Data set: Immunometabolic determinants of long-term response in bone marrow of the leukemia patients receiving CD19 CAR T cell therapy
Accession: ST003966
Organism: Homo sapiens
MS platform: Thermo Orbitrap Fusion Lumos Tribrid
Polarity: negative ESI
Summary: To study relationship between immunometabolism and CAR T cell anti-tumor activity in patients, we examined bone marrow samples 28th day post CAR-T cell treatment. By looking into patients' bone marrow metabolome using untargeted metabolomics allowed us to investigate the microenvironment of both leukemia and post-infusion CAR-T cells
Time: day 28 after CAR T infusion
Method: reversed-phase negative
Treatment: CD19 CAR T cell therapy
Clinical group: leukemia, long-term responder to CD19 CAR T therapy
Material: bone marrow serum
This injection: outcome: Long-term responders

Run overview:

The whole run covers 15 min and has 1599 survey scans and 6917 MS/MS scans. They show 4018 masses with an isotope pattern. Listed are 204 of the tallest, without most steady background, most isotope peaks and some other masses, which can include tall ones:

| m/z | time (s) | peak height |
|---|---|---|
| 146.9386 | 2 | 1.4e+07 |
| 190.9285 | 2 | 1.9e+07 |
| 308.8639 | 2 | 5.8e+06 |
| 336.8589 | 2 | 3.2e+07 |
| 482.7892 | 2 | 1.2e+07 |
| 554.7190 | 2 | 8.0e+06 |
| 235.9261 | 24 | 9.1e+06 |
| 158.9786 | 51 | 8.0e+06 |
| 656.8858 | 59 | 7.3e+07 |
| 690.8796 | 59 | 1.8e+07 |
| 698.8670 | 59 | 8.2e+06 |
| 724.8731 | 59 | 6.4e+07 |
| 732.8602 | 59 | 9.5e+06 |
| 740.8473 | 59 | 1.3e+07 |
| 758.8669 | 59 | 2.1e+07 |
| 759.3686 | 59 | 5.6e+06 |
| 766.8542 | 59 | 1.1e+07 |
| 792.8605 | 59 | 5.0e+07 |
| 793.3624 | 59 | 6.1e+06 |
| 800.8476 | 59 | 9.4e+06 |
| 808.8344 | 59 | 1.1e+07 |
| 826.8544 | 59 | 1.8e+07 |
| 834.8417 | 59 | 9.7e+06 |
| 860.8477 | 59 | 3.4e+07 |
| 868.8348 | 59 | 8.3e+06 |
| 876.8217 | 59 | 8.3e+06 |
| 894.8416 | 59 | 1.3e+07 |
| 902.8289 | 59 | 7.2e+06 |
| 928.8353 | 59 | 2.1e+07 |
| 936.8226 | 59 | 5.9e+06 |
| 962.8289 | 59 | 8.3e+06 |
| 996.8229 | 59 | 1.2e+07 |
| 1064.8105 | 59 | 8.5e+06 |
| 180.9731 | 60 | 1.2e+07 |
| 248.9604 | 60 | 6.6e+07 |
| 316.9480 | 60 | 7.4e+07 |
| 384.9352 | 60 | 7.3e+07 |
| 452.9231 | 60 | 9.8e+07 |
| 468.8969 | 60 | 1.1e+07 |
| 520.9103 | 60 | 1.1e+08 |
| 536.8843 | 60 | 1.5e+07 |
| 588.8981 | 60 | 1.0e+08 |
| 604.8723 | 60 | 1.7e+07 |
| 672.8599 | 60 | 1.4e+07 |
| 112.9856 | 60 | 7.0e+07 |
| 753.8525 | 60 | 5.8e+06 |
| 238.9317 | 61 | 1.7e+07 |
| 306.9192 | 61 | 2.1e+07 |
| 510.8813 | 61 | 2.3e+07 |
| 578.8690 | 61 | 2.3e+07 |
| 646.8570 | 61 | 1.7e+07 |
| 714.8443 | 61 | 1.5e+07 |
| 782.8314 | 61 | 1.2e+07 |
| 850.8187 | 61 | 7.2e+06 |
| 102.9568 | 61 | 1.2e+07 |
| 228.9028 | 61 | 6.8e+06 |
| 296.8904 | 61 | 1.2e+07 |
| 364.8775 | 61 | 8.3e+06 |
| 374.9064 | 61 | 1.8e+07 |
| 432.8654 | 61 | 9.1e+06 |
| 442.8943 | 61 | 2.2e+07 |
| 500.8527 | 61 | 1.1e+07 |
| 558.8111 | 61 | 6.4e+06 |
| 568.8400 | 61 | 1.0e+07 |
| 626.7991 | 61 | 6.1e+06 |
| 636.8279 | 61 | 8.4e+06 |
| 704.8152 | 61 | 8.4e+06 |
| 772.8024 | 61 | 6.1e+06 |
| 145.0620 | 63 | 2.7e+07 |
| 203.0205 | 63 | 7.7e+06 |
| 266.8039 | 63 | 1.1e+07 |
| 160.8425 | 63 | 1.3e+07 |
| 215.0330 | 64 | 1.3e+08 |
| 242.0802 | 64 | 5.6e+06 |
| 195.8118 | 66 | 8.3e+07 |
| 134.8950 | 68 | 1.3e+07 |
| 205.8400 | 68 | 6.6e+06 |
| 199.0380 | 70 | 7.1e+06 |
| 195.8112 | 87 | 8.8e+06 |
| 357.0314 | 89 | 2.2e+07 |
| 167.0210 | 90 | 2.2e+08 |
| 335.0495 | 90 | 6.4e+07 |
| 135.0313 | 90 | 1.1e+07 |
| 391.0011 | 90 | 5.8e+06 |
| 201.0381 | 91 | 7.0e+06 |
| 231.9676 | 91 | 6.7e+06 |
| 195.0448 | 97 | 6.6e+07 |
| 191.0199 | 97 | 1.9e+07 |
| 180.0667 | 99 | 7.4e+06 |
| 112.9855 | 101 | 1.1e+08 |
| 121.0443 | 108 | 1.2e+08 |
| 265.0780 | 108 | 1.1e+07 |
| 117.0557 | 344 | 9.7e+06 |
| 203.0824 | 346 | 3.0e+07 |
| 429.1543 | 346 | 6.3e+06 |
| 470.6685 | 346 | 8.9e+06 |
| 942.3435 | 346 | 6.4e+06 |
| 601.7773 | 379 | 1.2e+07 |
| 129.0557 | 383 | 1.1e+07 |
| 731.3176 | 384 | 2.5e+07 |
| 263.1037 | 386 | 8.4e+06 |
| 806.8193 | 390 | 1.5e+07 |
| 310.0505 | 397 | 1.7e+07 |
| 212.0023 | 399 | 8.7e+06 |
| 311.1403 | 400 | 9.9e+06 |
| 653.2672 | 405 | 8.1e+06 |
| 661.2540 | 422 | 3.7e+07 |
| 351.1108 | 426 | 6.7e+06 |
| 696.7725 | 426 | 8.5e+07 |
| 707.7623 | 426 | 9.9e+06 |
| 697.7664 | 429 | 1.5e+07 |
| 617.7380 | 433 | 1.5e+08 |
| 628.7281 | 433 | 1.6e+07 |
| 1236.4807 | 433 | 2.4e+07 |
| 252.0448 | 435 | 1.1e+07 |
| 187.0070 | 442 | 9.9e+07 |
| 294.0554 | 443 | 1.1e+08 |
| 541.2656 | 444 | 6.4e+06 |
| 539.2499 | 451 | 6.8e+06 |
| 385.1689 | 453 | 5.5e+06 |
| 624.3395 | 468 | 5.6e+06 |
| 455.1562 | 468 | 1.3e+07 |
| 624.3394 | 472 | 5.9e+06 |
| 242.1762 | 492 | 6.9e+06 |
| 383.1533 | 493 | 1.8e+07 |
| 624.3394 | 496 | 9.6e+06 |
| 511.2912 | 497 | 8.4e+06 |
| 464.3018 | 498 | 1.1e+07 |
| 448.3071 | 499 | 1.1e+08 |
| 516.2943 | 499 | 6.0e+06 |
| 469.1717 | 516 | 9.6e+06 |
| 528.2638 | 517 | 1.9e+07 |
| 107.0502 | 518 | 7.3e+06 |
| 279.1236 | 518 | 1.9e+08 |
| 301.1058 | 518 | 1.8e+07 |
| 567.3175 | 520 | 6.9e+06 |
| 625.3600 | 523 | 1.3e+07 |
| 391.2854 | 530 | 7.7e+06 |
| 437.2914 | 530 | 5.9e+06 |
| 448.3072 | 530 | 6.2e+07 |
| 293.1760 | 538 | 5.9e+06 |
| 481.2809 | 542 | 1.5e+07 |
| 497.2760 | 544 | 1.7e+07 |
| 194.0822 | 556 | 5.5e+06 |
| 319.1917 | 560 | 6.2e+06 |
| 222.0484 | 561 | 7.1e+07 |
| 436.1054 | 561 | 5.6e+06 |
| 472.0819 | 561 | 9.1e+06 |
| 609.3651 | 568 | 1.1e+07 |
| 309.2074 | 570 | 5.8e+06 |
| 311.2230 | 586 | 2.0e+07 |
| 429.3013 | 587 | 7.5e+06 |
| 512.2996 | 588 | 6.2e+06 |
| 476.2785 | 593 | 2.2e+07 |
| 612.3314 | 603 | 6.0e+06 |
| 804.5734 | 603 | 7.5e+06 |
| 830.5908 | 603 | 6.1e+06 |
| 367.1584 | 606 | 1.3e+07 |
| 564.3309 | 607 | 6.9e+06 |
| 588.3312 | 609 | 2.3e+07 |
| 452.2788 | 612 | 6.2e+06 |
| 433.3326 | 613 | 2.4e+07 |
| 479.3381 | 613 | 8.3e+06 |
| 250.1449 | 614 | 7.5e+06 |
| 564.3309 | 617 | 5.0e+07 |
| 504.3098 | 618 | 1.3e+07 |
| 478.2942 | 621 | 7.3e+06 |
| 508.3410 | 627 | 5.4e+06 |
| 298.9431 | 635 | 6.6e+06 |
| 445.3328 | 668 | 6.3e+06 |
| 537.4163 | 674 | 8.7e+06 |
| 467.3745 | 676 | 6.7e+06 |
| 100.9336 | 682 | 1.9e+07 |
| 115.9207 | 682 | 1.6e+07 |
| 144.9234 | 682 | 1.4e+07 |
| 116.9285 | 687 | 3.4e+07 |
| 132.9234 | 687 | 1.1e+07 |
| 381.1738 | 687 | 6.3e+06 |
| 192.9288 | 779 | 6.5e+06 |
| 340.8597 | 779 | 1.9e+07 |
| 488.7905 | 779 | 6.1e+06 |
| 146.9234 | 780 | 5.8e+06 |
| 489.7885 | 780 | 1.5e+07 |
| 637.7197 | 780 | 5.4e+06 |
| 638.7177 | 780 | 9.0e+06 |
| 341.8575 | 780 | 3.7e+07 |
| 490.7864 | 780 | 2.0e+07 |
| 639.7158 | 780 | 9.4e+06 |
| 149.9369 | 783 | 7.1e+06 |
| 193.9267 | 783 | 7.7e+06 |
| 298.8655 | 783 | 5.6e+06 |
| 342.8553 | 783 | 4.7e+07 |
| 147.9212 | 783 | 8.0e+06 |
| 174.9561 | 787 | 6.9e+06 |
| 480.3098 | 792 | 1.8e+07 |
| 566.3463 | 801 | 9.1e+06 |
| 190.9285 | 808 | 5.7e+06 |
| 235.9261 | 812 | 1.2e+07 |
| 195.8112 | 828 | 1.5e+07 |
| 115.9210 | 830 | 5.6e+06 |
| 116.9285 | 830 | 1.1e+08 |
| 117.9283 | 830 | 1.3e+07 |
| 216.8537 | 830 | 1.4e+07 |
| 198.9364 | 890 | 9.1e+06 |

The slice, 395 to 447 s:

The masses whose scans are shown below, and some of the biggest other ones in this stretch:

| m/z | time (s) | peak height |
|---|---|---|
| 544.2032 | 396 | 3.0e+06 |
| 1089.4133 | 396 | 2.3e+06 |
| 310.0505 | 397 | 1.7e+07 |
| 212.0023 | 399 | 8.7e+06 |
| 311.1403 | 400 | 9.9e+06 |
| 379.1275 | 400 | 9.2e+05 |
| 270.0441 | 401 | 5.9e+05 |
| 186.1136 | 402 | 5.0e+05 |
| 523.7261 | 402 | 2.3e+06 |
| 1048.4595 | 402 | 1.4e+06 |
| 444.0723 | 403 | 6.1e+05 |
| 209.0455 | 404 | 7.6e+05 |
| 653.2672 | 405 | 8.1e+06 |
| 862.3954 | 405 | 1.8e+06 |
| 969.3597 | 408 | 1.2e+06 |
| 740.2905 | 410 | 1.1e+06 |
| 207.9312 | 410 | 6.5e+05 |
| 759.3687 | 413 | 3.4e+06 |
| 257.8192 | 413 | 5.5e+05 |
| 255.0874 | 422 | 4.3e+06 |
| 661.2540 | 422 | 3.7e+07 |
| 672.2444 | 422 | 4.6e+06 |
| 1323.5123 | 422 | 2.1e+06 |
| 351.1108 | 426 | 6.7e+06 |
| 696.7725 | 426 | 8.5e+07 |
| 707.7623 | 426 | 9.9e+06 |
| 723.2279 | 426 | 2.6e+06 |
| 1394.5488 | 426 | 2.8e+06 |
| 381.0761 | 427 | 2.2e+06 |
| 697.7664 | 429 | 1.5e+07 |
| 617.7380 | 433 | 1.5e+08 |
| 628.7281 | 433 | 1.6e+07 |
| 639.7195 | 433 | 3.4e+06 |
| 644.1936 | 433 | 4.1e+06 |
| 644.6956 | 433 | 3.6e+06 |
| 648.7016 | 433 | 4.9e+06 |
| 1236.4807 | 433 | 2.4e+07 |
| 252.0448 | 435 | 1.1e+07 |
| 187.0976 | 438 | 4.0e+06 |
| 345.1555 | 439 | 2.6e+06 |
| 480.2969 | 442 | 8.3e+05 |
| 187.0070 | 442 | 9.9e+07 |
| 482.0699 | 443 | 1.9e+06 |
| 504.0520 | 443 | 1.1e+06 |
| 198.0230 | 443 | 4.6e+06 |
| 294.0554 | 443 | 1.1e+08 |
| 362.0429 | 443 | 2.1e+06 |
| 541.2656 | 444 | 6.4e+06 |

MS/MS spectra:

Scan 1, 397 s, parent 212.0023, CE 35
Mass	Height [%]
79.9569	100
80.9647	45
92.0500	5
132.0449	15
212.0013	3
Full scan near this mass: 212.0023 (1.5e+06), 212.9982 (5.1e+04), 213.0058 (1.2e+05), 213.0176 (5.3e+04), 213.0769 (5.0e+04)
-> Ion C8H6NO4S-, likely [M-H]- of C8H7NO4S; structure open.
Peak formulas, by exact mass:
- m/z 80.9647 HO3S- (C8H5NO lost)
- m/z 92.0500 C6H6N- (C2O4S lost)
- m/z 132.0449 C8H6NO- (SO3 lost)
- m/z 212.0013 C8H6NO4S- (precursor)

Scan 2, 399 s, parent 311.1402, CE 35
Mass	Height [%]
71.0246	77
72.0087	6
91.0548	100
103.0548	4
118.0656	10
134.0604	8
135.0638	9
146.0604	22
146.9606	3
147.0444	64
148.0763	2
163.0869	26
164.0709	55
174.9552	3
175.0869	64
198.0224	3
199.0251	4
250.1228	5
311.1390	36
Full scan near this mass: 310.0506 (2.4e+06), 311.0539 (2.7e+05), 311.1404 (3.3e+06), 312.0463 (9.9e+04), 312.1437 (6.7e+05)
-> Composition C18H19N2O3-; not identified further.
Peak formulas, by exact mass:
- m/z 71.0246 C2H3N2O-
- m/z 72.0087 C2H2NO2-
- m/z 91.0548 C7H7-
- m/z 103.0548 C8H7-
- m/z 118.0656 C8H8N- (C10H11NO3 lost)
- m/z 134.0604 C8H8NO- (C10H11NO2 lost)
- m/z 146.0604 C9H8NO- (C9H11NO2 lost)
- m/z 147.0444 C9H7O2- (C9H12N2O lost)
- m/z 163.0869 C9H11N2O- (C9H8O2 lost)
- m/z 164.0709 C9H10NO2- (C9H9NO lost)
- m/z 175.0869 C10H11N2O- (C8H8O2 lost)
- m/z 250.1228 C17H16NO- (CH3NO2 lost)
- m/z 311.1390 C18H19N2O3- (precursor)

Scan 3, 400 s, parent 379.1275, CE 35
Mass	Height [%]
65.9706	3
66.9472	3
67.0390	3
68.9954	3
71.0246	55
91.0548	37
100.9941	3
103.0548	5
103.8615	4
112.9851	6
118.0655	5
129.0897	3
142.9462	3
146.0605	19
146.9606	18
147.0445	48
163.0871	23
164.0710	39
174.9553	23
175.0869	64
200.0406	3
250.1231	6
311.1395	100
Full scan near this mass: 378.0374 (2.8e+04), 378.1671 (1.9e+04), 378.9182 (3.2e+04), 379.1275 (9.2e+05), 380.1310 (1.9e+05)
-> Composition C19H20N2NaO5-; not identified further. Another ion of the same compound would help confirm this.
Peak formulas, by exact mass:
- m/z 71.0246 C2H3N2O-
- m/z 91.0548 C7H7-
- m/z 103.0548 C8H7-
- m/z 112.9851 C2H2NaO4-
- m/z 118.0655 C8H8N-
- m/z 146.0605 C9H8NO-
- m/z 147.0445 C9H7O2-
- m/z 163.0871 C9H11N2O-
- m/z 164.0710 C9H10NO2-
- m/z 175.0869 C10H11N2O-
- m/z 250.1231 C17H16NO- (C2H4NNaO4 lost)

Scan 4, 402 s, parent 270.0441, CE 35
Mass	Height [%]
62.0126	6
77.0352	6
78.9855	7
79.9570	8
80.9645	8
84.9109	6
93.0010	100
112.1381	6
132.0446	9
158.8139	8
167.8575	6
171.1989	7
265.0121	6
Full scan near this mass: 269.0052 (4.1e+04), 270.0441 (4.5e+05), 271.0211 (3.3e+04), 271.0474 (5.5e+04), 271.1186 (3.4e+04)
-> Ion C11H12NO5S-, likely [M-H]- of C11H13NO5S; structure open.
Peak formulas, by exact mass:
- m/z 78.9855 CH3O2S- (C10H9NO3 lost)
- m/z 80.9645 HO3S- (C11H11NO2 lost)
- m/z 93.0010 C2H5O2S- (C9H7NO3 lost)
- m/z 132.0446 C8H6NO- (C3H6O4S lost)

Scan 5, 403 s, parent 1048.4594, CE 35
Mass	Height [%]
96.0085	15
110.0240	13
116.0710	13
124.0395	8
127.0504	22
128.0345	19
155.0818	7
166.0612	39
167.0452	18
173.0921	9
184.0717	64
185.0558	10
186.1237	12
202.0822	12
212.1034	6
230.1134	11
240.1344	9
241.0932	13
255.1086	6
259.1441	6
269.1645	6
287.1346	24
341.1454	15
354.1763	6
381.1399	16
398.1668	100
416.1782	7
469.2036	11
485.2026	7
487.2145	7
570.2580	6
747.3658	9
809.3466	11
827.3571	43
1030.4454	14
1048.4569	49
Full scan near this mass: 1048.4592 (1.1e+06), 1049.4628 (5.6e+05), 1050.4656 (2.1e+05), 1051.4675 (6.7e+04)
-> Ion formula probably C45H66N11O18-.
Peak formulas, by exact mass:
- m/z 96.0085 C4H2NO2-
- m/z 110.0240 C5H4NO2-
- m/z 116.0710 C5H10NO2-
- m/z 124.0395 C6H6NO2-
- m/z 127.0504 C5H7N2O2-
- m/z 128.0345 C5H6NO3-
- m/z 155.0818 C7H11N2O2-
- m/z 166.0612 C7H8N3O2-
- m/z 167.0452 C7H7N2O3-
- m/z 173.0921 C7H13N2O3-
- m/z 184.0717 C7H10N3O3-
- m/z 185.0558 C7H9N2O4-
- m/z 186.1237 C8H16N3O2-
- m/z 202.0822 C7H12N3O4-
- m/z 212.1034 C9H14N3O3-
- m/z 230.1134 C9H16N3O4-
- m/z 240.1344 C11H18N3O3-
- m/z 241.0932 C9H13N4O4-
- m/z 255.1086 C10H15N4O4-
- m/z 259.1441 C15H19N2O2-
- m/z 269.1645 C17H21N2O-
- m/z 287.1346 C11H19N4O5-
- m/z 354.1763 C15H24N5O5-
- m/z 416.1782 C17H22N9O4-
- m/z 1030.4454 C45H64N11O17- (H2O lost)
- m/z 1048.4569 C45H66N11O18- (precursor)

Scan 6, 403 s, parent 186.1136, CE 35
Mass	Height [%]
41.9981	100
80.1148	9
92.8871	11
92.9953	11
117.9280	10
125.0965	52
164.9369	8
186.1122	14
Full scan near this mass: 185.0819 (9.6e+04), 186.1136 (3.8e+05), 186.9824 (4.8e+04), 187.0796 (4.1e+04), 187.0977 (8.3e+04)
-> [M-H]- of C9H17NO3; best candidate, uncertain: 9-amino-9-oxononanoic acid, NC(=O)CCCCCCCC(=O)O.
Peak formulas, by exact mass:
- m/z 41.9981 CNO- (C8H16O2 lost)
- m/z 125.0965 C8H13O- (CH3NO2 lost)
- m/z 186.1122 C9H16NO3- (precursor)
Chance of each structure for C9H17NO3 [M-H]-:
- 9-amino-9-oxononanoic acid, NC(=O)CCCCCCCC(=O)O 0.55
- other 0.45

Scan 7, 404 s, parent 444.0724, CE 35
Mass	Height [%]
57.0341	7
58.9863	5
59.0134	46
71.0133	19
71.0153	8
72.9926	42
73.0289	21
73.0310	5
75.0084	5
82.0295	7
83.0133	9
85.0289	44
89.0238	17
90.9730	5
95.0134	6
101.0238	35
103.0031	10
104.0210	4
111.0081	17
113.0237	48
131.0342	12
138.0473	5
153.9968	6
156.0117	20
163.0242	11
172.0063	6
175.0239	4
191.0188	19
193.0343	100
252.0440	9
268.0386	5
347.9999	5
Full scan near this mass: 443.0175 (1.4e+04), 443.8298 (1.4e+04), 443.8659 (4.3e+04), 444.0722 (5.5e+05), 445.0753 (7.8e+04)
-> Ion formula probably C16H18N3O10S-.
Peak formulas, by exact mass:
- m/z 57.0341 C3H5O-
- m/z 59.0134 C2H3O2-
- m/z 71.0133 C3H3O2-
- m/z 72.9926 C2HO3-
- m/z 73.0289 C3H5O2-
- m/z 75.0084 C2H3O3-
- m/z 82.0295 C4H4NO-
- m/z 83.0133 C4H3O2-
- m/z 85.0289 C4H5O2-
- m/z 89.0238 C3H5O3-
- m/z 95.0134 C5H3O2-
- m/z 101.0238 C4H5O3-
- m/z 103.0031 C3H3O4-
- m/z 111.0081 C5H3O3-
- m/z 113.0237 C5H5O3-
- m/z 131.0342 C5H7O4-
- m/z 153.9968 C6H4NO2S-
- m/z 156.0117 C6H6NO2S-
- m/z 163.0242 C5H7O6-
- m/z 172.0063 C6H6NO3S-
- m/z 175.0239 C6H7O6-
- m/z 191.0188 C6H7O7-
- m/z 193.0343 C6H9O7-
- m/z 252.0440 C10H10N3O3S- (C6H8O7 lost)
- m/z 268.0386 C10H10N3O4S- (C6H8O6 lost)
Chance of each structure for C16H19N3O10S [M-H]-:
- Cc1cc(NS(=O)(=O)c2ccc(NOC3OC(C(=O)O)C(O)C(O)C3O)cc2)no1 0.06
- Cc1cc(N(C2OC(C(=O)O)C(O)C(O)C2O)S(=O)(=O)c2ccc(N)cc2O)no1 (in silico) 0.05
- Nc1ccc(S(=O)(=O)Nc2cc(COC3OC(C(=O)O)C(O)C(O)C3O)on2)cc1 (in silico) 0.03
- other 0.86

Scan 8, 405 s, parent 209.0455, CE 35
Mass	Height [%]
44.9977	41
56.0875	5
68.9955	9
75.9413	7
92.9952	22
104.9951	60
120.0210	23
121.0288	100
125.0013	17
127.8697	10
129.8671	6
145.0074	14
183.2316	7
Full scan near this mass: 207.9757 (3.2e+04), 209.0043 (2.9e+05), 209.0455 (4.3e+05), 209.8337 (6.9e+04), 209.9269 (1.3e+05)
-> Ion C10H9O5-, likely [M-H]- of C10H10O5; structure open.
Peak formulas, by exact mass:
- m/z 44.9977 CHO2- (C9H8O3 lost)
- m/z 120.0210 C7H4O2-•
- m/z 121.0288 C7H5O2- (C3H4O3 lost)
Chance of each structure for C10H10O5 [M-H]-:
- 4-[(2-hydroxyethoxy)carbonyl]benzoic acid, O=C(O)c1ccc(C(=O)OCCO)cc1 0.30
- 4-(methoxymethoxycarbonyl)benzoic acid, COCOC(=O)c1ccc(C(=O)O)cc1 0.06
- other 0.64

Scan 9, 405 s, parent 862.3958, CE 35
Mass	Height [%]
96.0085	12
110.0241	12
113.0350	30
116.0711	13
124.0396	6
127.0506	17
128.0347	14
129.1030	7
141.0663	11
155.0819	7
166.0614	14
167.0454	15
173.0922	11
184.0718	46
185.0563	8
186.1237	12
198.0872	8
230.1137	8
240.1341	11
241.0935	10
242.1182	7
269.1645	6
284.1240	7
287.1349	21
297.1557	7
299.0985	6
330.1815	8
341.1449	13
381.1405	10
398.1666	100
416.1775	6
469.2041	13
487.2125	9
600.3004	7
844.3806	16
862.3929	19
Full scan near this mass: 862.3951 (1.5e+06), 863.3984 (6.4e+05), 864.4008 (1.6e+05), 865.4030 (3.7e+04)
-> Ion C38H56N9O14-, likely [M-H]- of C38H57N9O14; structure open.
Peak formulas, by exact mass:
- m/z 96.0085 C4H2NO2-
- m/z 110.0241 C5H4NO2-
- m/z 113.0350 C4H5N2O2-
- m/z 116.0711 C5H10NO2-
- m/z 124.0396 C6H6NO2-
- m/z 127.0506 C5H7N2O2-
- m/z 128.0347 C5H6NO3-
- m/z 129.1030 C6H13N2O-
- m/z 141.0663 C6H9N2O2-
- m/z 155.0819 C7H11N2O2-
- m/z 166.0614 C7H8N3O2-
- m/z 167.0454 C7H7N2O3-
- m/z 173.0922 C7H13N2O3-
- m/z 184.0718 C7H10N3O3-
- m/z 186.1237 C8H16N3O2-
- m/z 198.0872 C8H12N3O3-
- m/z 240.1341 C11H18N3O3-
- m/z 242.1182 C15H16NO2-
- m/z 269.1645 C17H21N2O-
- m/z 341.1449 C14H21N4O6-
- m/z 844.3806 C38H54N9O13- (H2O lost)
- m/z 862.3929 C38H56N9O14- (precursor)

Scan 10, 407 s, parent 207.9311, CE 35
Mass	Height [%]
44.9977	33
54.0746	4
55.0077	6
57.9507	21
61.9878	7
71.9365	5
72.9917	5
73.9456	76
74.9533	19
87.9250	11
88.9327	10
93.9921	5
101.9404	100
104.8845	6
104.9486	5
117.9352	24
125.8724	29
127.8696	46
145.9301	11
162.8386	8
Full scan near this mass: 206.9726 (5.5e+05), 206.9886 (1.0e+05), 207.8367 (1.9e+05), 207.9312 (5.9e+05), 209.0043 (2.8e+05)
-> Likely inorganic or metal-containing ion.

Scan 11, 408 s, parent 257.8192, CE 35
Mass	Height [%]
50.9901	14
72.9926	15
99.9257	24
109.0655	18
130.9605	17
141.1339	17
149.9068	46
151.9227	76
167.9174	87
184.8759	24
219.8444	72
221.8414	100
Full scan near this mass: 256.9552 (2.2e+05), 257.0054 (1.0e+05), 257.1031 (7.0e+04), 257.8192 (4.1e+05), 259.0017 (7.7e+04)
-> Likely inorganic or metal-containing ion.

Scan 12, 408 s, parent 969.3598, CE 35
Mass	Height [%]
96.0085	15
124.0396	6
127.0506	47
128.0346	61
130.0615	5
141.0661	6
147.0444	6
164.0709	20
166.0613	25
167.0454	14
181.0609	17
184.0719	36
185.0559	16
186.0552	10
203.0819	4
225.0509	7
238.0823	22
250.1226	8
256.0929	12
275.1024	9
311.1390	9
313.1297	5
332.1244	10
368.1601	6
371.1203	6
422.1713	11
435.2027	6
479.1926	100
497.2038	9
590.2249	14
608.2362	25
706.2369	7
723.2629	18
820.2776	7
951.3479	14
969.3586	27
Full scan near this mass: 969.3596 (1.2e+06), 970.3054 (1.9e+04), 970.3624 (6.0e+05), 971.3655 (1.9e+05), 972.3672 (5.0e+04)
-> Tentatively NC(=O)CC(N)C(=O)NC(CC(=O)O)C(=O)NC(CC(N)=O)C(=O)NC(CCC(=O)O)C(=O)NC(CCC(=O)O)C(=O)NCC(=O)NC(Cc1ccccc1)C(=O)NC(Cc1ccccc1)C(=O)O or a related isomer (C42H54N10O17, [M-H]-).
Peak formulas, by exact mass:
- m/z 96.0085 C4H2NO2-
- m/z 124.0396 C6H6NO2-
- m/z 127.0506 C5H7N2O2-
- m/z 128.0346 C5H6NO3-
- m/z 130.0615 C4H8N3O2-
- m/z 141.0661 C6H9N2O2-
- m/z 147.0444 C9H7O2-
- m/z 164.0709 C9H10NO2-
- m/z 166.0613 C7H8N3O2-
- m/z 167.0454 C7H7N2O3-
- m/z 181.0609 C8H9N2O3-
- m/z 184.0719 C7H10N3O3-
- m/z 185.0559 C7H9N2O4-
- m/z 186.0552 C11H8NO2-
- m/z 203.0819 C11H11N2O2-
- m/z 238.0823 C10H12N3O4-
- m/z 250.1226 C17H16NO-
- m/z 275.1024 C14H15N2O4-
- m/z 311.1390 C18H19N2O3-
- m/z 313.1297 C16H17N4O3-
- m/z 371.1203 C15H15N8O4-
- m/z 969.3586 C42H53N10O17- (precursor)
Chance of each structure for C42H54N10O17 [M-H]-:
- NC(=O)CC(N)C(=O)NC(CC(=O)O)C(=O)NC(CC(N)=O)C(=O)NC(CCC(=O)O)C(=O)NC(CCC(=O)O)C(=O)NCC(=O)NC(Cc1ccccc1)C(=O)NC(Cc1ccccc1)C(=O)O 0.30
- other 0.70

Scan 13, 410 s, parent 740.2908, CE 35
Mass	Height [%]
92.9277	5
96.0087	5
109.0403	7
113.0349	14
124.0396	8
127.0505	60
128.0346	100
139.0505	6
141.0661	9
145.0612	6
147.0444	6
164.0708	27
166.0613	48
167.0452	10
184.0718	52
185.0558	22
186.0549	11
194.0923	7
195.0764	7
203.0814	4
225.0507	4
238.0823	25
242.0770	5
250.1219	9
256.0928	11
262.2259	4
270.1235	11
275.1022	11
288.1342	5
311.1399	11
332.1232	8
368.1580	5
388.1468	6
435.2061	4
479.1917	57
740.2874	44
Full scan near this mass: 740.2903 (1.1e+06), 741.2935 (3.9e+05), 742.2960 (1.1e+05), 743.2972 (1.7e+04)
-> Ion C34H42N7O12-, likely [M-H]- of C34H43N7O12; structure open.
Peak formulas, by exact mass:
- m/z 96.0087 C4H2NO2-
- m/z 109.0403 C5H5N2O-
- m/z 113.0349 C4H5N2O2-
- m/z 124.0396 C6H6NO2-
- m/z 127.0505 C5H7N2O2-
- m/z 128.0346 C5H6NO3-
- m/z 139.0505 C6H7N2O2-
- m/z 141.0661 C6H9N2O2-
- m/z 145.0612 C5H9N2O3-
- m/z 147.0444 C9H7O2-
- m/z 164.0708 C9H10NO2-
- m/z 166.0613 C7H8N3O2-
- m/z 167.0452 C7H7N2O3-
- m/z 184.0718 C7H10N3O3-
- m/z 185.0558 C7H9N2O4-
- m/z 186.0549 C11H8NO2-
- m/z 194.0923 C9H12N3O2-
- m/z 195.0764 C9H11N2O3-
- m/z 203.0814 C11H11N2O2-
- m/z 225.0507 C9H9N2O5-
- m/z 238.0823 C10H12N3O4-
- m/z 242.0770 C9H12N3O5-
- m/z 250.1219 C17H16NO-
- m/z 256.0928 C10H14N3O5-
- m/z 270.1235 C15H16N3O2-
- m/z 275.1022 C14H15N2O4-
- m/z 288.1342 C15H18N3O3-
- m/z 332.1232 C16H18N3O5-
- m/z 479.1917 C25H27N4O6-
- m/z 740.2874 C34H42N7O12- (precursor)
Chance of each structure for C34H43N7O12 [M-H]-:
- NC(=O)CC(N)C(=O)NC(CCC(=O)O)C(=O)NC(CCC(=O)O)C(=O)NCC(=O)NC(Cc1ccccc1)C(=O)NC(Cc1ccccc1)C(=O)O 0.43
- other 0.57

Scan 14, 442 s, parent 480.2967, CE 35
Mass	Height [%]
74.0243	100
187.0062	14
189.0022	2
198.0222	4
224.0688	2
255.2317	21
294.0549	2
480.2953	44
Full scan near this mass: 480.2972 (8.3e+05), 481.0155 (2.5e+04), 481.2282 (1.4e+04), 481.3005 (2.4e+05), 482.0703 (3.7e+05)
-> Ion formula probably C26H42NO7-.
Peak formulas, by exact mass:
- m/z 74.0243 C2H4NO2-
- m/z 255.2317 C16H31O2-
- m/z 480.2953 C26H42NO7- (precursor)

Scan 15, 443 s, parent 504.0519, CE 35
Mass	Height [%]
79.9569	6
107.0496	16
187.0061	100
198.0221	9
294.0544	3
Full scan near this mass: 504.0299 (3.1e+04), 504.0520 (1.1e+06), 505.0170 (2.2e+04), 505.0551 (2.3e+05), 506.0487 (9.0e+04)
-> Candidate ion formulas, none certain: C21H15FN3O9S- 0.30.

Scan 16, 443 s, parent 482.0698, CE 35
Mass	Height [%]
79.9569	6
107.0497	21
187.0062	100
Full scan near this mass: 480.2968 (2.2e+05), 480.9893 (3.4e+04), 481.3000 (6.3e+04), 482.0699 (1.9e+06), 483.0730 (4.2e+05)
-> Ion formula probably C19H20N3O8S2-.
Peak formulas, by exact mass:
- m/z 107.0497 C7H7O-
- m/z 187.0062 C7H7O4S-

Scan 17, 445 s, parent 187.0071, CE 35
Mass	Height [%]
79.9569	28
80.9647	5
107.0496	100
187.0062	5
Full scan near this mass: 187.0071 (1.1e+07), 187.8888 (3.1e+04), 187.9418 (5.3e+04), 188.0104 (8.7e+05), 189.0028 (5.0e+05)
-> Ion C7H7O4S-, likely [M-H]- of C7H8O4S; structure open. Class: Organic sulfuric acids and derivatives.
Peak formulas, by exact mass:
- m/z 80.9647 HO3S- (C7H6O lost)
- m/z 107.0496 C7H7O- (SO3 lost)
- m/z 187.0062 C7H7O4S- (precursor)
Chance of each structure for C7H8O4S [M-H]-:
- p-Cresol sulfate, Cc1ccc(OS(=O)(=O)O)cc1 0.37
- o-cresol sulfate, Cc1ccccc1OS(=O)(=O)O 0.05
- other 0.58

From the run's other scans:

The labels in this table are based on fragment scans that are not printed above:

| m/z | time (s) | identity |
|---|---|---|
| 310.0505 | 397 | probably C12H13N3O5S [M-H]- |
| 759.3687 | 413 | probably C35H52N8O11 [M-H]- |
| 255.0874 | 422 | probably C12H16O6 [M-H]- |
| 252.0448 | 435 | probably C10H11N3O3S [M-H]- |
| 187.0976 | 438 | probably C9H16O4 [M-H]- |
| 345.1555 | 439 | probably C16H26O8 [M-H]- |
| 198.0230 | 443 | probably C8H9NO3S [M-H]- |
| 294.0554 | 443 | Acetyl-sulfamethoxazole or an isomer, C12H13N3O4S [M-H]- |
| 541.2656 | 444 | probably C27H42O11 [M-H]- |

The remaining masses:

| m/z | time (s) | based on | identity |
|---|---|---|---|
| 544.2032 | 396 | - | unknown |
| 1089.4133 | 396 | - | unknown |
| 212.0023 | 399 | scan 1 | probably C8H7NO4S [M-H]- |
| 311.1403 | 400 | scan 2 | C18H19N2O3- |
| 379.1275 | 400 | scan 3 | probably C19H20N2NaO5- |
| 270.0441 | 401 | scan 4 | probably C11H13NO5S [M-H]- |
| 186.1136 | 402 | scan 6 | tentatively 9-amino-9-oxononanoic acid, C9H17NO3 [M-H]- |
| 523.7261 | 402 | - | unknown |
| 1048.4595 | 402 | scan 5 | tentatively C45H66N11O18- |
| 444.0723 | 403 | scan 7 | tentatively C16H18N3O10S- |
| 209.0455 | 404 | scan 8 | probably C10H10O5 [M-H]- |
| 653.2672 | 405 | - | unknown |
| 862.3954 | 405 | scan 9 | probably C38H57N9O14 [M-H]- |
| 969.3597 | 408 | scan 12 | tentatively NC(=O)CC(N)C(=O)NC(CC(=O)O)C(=O)NC(CC(N)=O)C(=O)NC(CCC(=O)O)C(=O)NC(CCC(=O)O)C(=O)NCC(=O)NC(Cc1ccccc1)C(=O)NC(Cc1ccccc1)C(=O)O or an isomer, C42H54N10O17 [M-H]- |
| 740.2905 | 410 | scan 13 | probably C34H43N7O12 [M-H]- |
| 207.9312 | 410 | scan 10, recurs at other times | probably an inorganic or metal-containing ion (perhaps background, or a peak's tail) |
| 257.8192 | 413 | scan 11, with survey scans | probably an isotope peak of 255.8222 |
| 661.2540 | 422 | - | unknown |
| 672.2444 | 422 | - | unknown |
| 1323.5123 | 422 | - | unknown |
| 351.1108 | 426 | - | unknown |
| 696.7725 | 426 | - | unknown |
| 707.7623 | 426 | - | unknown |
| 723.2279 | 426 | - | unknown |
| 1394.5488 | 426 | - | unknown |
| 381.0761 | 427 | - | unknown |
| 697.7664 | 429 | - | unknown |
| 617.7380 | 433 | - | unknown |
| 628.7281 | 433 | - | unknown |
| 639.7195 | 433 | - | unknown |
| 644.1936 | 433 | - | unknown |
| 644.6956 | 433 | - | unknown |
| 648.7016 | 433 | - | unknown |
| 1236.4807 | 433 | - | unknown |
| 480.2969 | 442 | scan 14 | tentatively C26H42NO7- |
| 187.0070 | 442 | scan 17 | probably C7H8O4S [M-H]- |
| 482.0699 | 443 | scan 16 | tentatively C19H20N3O8S2- |
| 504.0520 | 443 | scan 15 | unknown |
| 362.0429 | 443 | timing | probably [M-H+HCOONa]- of the molecule that gives 294.0554 (Acetyl-sulfamethoxazole or an isomer) |

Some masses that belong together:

- At 443 s, 2 masses probably come from one molecule, Acetyl-sulfamethoxazole or an isomer (C12H13N3O4S): 294.0554 [M-H]- and 362.0429 [M-H+HCOONa]-.